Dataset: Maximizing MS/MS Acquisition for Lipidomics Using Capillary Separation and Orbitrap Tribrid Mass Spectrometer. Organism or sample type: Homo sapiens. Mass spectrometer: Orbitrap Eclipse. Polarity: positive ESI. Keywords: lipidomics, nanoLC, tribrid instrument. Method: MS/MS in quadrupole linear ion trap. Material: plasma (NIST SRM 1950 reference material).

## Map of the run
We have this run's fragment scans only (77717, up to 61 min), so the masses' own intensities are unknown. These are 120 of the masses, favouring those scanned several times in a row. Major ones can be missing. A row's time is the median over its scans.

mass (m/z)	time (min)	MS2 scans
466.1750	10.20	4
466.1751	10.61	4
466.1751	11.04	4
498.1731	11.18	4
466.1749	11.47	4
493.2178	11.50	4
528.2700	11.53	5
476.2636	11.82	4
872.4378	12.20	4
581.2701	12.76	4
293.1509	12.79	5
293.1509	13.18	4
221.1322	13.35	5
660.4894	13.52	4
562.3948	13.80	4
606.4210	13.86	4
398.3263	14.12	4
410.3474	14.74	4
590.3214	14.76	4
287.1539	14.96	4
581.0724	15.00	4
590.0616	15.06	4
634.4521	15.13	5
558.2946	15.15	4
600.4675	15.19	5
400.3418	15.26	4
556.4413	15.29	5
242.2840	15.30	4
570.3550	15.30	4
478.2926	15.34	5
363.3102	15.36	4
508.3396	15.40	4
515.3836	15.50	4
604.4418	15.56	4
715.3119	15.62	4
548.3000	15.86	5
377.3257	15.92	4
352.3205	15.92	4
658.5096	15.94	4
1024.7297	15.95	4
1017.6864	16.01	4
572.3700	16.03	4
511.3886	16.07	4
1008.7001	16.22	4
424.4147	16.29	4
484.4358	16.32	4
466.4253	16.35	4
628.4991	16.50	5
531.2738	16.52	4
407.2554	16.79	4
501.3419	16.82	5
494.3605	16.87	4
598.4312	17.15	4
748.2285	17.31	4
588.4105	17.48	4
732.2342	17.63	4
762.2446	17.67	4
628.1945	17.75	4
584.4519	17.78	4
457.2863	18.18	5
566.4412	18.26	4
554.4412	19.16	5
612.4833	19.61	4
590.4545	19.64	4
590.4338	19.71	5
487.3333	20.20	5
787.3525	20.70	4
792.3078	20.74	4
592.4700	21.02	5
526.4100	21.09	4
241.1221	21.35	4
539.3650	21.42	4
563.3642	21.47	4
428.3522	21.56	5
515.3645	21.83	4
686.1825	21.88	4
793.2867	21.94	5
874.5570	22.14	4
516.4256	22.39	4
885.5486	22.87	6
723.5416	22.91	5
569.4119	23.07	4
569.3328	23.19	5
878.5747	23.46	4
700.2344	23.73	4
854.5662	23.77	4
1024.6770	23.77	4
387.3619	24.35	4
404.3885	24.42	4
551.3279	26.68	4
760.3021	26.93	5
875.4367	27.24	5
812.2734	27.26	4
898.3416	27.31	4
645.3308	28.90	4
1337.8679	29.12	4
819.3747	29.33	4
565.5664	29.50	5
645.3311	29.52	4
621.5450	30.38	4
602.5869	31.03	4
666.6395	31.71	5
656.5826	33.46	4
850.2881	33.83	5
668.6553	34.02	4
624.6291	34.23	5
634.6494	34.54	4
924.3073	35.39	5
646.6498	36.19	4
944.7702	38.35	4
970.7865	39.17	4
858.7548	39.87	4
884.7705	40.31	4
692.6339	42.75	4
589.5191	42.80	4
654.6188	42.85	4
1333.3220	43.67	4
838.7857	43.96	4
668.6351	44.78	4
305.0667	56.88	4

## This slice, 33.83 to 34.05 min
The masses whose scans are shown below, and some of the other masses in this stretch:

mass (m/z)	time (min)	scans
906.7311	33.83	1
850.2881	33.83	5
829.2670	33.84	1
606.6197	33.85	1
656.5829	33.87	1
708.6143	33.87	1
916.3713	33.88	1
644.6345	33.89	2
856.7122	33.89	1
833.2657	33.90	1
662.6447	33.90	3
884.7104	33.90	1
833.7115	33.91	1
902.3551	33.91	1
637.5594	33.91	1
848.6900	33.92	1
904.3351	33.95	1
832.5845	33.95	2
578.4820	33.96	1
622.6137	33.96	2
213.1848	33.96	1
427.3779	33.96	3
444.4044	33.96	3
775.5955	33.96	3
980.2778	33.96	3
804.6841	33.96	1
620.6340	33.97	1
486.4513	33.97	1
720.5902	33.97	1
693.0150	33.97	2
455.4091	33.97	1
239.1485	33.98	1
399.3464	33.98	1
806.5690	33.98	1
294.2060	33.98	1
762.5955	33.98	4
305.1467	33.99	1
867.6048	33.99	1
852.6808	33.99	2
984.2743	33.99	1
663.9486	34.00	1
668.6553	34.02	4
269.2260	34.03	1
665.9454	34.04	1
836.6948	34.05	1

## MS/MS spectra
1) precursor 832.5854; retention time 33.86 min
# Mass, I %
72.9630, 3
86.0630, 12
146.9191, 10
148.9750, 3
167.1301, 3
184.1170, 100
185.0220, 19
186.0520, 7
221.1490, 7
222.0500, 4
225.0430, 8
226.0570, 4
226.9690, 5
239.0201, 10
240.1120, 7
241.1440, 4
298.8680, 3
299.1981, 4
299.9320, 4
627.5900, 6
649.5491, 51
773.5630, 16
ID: Best ion formula, uncertain: C48H83NO8P+. A better scan would help confirm this. Much of the strong signal is not assigned to this ion.

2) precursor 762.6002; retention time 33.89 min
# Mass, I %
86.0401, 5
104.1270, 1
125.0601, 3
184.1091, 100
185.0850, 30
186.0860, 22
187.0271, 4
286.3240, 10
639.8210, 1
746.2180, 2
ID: Best ion formula, uncertain: C42H85NO8P+.
Peaks: 184.1091 C6H19NO3P+

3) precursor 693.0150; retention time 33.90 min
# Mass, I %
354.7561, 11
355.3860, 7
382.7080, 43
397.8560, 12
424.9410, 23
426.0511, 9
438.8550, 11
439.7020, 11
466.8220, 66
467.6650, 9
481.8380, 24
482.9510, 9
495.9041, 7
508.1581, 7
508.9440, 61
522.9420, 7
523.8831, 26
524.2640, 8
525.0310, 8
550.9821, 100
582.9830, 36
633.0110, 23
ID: Reads as inorganic or metal-containing ion.

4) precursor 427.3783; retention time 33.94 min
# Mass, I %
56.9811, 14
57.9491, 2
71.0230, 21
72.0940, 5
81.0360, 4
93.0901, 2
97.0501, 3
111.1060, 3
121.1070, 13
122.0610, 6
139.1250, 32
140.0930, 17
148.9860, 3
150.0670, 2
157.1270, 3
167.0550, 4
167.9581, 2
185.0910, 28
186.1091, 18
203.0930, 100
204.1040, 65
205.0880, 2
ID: The ion is C26H51O4+. A better scan would help confirm this. Much of the strong signal is not assigned to this ion.

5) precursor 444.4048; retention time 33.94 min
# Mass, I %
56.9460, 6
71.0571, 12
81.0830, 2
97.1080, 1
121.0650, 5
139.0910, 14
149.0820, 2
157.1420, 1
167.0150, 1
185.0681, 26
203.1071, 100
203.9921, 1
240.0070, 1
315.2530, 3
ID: The ion is C26H54NO4+. A better scan would help confirm this.

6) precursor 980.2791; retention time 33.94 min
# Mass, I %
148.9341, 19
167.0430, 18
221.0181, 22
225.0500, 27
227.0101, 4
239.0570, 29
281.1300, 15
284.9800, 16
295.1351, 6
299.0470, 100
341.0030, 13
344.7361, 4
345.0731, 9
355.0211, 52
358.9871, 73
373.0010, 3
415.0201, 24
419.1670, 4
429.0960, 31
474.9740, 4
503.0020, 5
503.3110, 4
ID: Reads as siloxane background ion. A better scan would help confirm this.

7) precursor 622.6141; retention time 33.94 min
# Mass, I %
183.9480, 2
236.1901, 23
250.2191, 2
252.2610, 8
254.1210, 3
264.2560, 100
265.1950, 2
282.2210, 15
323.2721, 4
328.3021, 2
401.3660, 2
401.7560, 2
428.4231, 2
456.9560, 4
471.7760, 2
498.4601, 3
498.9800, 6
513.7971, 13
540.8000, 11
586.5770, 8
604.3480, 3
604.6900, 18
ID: Best ion formula, uncertain: C40H80NO3+. A better scan would help confirm this. Much of the strong signal is not assigned to this ion.

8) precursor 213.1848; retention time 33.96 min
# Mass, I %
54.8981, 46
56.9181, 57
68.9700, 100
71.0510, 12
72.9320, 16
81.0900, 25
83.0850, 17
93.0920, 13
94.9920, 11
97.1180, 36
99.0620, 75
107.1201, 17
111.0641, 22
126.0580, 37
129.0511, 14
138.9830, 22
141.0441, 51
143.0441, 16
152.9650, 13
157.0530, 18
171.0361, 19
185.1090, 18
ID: Best ion formula, uncertain: C13H25O2+. Much of the strong signal is not assigned to this ion.

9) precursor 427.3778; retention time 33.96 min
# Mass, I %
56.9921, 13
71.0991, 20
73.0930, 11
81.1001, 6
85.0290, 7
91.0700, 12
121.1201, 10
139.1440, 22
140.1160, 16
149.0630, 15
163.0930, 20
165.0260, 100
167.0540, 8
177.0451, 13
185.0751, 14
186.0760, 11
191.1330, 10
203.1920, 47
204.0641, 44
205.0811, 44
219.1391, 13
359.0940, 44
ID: The ion is C26H51O4+. A better scan would help confirm this. Much of the strong signal is not assigned to this ion.

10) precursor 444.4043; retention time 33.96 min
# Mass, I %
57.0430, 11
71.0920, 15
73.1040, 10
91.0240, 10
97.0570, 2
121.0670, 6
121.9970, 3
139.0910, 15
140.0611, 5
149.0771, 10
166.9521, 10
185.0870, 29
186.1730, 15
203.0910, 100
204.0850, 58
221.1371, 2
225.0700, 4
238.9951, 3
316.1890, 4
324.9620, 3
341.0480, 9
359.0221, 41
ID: The ion is C26H54NO4+. A better scan would help confirm this. Much of the strong signal is not assigned to this ion.

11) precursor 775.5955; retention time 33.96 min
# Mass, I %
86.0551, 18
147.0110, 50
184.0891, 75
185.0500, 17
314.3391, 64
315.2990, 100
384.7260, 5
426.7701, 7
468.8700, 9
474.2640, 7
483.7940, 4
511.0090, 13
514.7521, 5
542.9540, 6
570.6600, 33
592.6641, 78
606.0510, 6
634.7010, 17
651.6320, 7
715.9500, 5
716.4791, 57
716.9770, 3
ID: A weak lead: PC 34:2, C42H80NO8P, [M+NH4]+.

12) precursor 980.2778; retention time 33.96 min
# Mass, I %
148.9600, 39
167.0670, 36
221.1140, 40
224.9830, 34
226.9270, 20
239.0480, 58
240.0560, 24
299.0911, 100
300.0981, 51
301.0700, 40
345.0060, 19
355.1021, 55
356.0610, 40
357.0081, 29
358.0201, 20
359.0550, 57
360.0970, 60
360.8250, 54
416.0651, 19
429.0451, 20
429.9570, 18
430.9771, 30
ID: Reads as siloxane background ion. A better scan would help confirm this.

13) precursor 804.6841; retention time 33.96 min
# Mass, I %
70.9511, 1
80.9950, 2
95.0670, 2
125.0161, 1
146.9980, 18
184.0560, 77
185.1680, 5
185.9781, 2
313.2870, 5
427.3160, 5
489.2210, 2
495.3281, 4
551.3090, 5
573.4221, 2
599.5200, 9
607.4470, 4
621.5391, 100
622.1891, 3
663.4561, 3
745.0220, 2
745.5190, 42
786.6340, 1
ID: Best ion formula, uncertain: C46H95NO7P+. A better scan would help confirm this. Much of the strong signal is not assigned to this ion.

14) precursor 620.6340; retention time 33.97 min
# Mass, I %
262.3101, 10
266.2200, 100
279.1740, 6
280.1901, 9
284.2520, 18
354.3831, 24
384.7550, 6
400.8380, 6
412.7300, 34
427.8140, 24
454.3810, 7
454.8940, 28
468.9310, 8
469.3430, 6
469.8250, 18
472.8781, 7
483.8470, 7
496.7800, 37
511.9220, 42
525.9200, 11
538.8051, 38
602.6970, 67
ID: Reads as inorganic or metal-containing ion.

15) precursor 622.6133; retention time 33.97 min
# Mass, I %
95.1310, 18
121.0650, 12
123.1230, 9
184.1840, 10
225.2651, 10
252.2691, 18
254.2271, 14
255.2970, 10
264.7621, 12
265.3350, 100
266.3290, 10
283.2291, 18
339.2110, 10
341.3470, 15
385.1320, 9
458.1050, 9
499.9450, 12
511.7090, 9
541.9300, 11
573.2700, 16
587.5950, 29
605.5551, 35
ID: Best ion formula, uncertain: C40H80NO3+. Much of the strong signal is not assigned to this ion.

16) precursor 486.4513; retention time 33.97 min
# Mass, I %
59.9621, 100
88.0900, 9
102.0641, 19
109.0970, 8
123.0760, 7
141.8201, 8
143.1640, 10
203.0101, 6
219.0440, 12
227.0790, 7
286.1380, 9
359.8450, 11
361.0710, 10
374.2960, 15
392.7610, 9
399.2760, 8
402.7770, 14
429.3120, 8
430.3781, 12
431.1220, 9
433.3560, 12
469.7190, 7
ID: Best ion formula, uncertain: C29H60NO4+. Much of the strong signal is not assigned to this ion.

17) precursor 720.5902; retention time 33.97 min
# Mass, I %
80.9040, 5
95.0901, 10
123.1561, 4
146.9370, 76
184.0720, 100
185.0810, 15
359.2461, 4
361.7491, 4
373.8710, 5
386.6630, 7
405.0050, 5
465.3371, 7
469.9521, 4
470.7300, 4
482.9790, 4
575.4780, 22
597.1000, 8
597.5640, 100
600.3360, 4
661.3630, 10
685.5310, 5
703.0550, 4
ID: Level 3: PC O-32:0 | C40H82NO7P | [M+H]+.
Peaks: 184.0720 C5H15NO4P+; 185.0810 C9H13O4+; 575.4780 C33H68O5P+

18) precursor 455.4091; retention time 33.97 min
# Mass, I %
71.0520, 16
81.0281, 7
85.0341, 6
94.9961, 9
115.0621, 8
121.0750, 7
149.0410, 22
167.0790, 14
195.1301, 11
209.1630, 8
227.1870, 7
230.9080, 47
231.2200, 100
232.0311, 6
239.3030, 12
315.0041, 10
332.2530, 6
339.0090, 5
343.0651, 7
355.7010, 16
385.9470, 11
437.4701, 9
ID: Best ion formula, uncertain: C28H55O4+. A better scan would help confirm this. Much of the strong signal is not assigned to this ion.

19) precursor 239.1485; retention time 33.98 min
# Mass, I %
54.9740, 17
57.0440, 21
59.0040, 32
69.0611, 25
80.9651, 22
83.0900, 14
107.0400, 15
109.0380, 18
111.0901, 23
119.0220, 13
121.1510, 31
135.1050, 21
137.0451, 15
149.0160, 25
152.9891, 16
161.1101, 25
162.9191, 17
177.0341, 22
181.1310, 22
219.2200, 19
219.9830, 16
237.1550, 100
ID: No confident formula. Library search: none.

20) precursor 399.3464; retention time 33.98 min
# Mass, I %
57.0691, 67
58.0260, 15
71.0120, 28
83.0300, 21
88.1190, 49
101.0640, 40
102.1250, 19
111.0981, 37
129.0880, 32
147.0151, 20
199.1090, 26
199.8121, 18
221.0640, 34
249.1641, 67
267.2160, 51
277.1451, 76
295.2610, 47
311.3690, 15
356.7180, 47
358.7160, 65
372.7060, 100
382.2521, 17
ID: Best ion formula, uncertain: C24H47O4+. Much of the strong signal is not assigned to this ion.

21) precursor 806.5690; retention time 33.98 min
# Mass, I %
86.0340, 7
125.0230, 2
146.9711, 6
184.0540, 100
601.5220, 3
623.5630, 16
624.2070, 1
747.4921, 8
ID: Best ion formula, uncertain: C46H81NO8P+. A better scan would help confirm this. Much of the strong signal is not assigned to this ion.

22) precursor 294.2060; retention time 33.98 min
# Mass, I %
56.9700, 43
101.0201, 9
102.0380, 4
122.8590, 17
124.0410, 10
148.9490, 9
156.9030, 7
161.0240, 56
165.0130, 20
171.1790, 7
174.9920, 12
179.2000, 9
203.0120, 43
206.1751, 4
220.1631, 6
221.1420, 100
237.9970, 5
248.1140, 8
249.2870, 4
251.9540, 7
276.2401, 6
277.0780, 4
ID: Best ion formula, uncertain: C17H28NO3+.

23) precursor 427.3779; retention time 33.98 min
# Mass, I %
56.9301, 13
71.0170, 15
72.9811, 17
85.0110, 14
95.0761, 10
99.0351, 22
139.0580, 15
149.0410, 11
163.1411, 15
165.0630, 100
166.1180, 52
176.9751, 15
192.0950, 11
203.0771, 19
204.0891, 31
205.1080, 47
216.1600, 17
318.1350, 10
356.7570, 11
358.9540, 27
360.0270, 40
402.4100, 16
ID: The ion is C26H51O4+. A better scan would help confirm this. Much of the strong signal is not assigned to this ion.

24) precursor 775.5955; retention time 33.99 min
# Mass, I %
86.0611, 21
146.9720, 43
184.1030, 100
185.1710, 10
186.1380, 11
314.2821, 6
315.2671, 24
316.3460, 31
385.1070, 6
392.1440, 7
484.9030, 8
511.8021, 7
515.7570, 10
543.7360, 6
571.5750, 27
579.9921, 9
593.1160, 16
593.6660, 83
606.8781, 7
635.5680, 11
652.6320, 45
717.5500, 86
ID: Best ion formula, uncertain: C42H84N2O8P+.

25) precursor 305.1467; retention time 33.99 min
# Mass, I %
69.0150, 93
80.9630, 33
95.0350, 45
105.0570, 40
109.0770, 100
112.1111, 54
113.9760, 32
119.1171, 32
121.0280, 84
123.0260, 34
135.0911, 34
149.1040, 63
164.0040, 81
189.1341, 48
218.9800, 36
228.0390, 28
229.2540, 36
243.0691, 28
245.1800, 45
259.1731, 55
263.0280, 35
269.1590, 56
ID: No confident formula. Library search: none.

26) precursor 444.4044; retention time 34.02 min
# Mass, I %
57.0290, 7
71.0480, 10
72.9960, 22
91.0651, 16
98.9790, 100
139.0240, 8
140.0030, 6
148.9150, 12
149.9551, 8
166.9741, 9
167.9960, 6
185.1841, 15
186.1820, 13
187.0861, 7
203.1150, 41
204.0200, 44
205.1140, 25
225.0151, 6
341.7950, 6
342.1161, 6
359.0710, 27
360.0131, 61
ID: The ion is C26H54NO4+. A better scan would help confirm this. Much of the strong signal is not assigned to this ion.

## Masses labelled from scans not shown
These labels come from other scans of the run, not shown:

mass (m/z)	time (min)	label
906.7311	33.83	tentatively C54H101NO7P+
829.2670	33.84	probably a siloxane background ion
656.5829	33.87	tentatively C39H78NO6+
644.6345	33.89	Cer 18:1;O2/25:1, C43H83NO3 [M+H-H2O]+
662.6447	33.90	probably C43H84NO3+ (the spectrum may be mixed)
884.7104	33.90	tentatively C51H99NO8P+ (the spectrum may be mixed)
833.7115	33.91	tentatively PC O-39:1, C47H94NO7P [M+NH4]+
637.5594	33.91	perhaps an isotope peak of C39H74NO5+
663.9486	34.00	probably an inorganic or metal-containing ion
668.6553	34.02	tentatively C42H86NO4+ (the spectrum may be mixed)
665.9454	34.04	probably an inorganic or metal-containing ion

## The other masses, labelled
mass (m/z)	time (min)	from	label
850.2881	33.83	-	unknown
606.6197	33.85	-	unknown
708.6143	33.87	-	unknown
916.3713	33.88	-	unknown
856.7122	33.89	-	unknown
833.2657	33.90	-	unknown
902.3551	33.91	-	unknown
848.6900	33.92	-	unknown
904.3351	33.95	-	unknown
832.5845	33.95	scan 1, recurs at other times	tentatively C48H83NO8P+ (the spectrum may be mixed) (perhaps background, or a peak's tail)
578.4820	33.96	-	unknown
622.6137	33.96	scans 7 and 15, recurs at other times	tentatively C40H80NO3+ (the spectrum may be mixed) (perhaps background, or a peak's tail)
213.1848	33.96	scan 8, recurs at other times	tentatively C13H25O2+ (the spectrum may be mixed) (perhaps background, or a peak's tail)
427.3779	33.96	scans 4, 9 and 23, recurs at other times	probably C26H51O4+ (the spectrum may be mixed) (perhaps background, or a peak's tail)
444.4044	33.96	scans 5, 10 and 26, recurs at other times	probably C26H54NO4+ (perhaps background, or a peak's tail)
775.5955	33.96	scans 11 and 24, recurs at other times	tentatively PC 34:2, C42H80NO8P [M+NH4]+ (perhaps background, or a peak's tail)
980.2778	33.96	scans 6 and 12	probably a siloxane background ion
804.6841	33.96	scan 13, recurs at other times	tentatively C46H95NO7P+ (the spectrum may be mixed) (perhaps background, or a peak's tail)
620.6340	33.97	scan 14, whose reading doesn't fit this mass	unknown
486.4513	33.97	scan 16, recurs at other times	tentatively C29H60NO4+ (the spectrum may be mixed) (perhaps background, or a peak's tail)
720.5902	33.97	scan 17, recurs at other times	PC O-32:0, C40H82NO7P [M+H]+ (perhaps background, or a peak's tail)
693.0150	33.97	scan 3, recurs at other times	probably an inorganic or metal-containing ion (perhaps background, or a peak's tail)
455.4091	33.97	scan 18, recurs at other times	tentatively C28H55O4+ (the spectrum may be mixed) (perhaps background, or a peak's tail)
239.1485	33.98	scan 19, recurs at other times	unknown (perhaps background, or a peak's tail)
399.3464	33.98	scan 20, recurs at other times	tentatively C24H47O4+ (the spectrum may be mixed) (perhaps background, or a peak's tail)
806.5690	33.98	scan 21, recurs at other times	tentatively C46H81NO8P+ (the spectrum may be mixed) (perhaps background, or a peak's tail)
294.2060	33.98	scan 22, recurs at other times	tentatively C17H28NO3+ (perhaps background, or a peak's tail)
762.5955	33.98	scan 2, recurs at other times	tentatively C42H85NO8P+ (perhaps background, or a peak's tail)
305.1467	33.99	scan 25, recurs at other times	unknown (perhaps background, or a peak's tail)
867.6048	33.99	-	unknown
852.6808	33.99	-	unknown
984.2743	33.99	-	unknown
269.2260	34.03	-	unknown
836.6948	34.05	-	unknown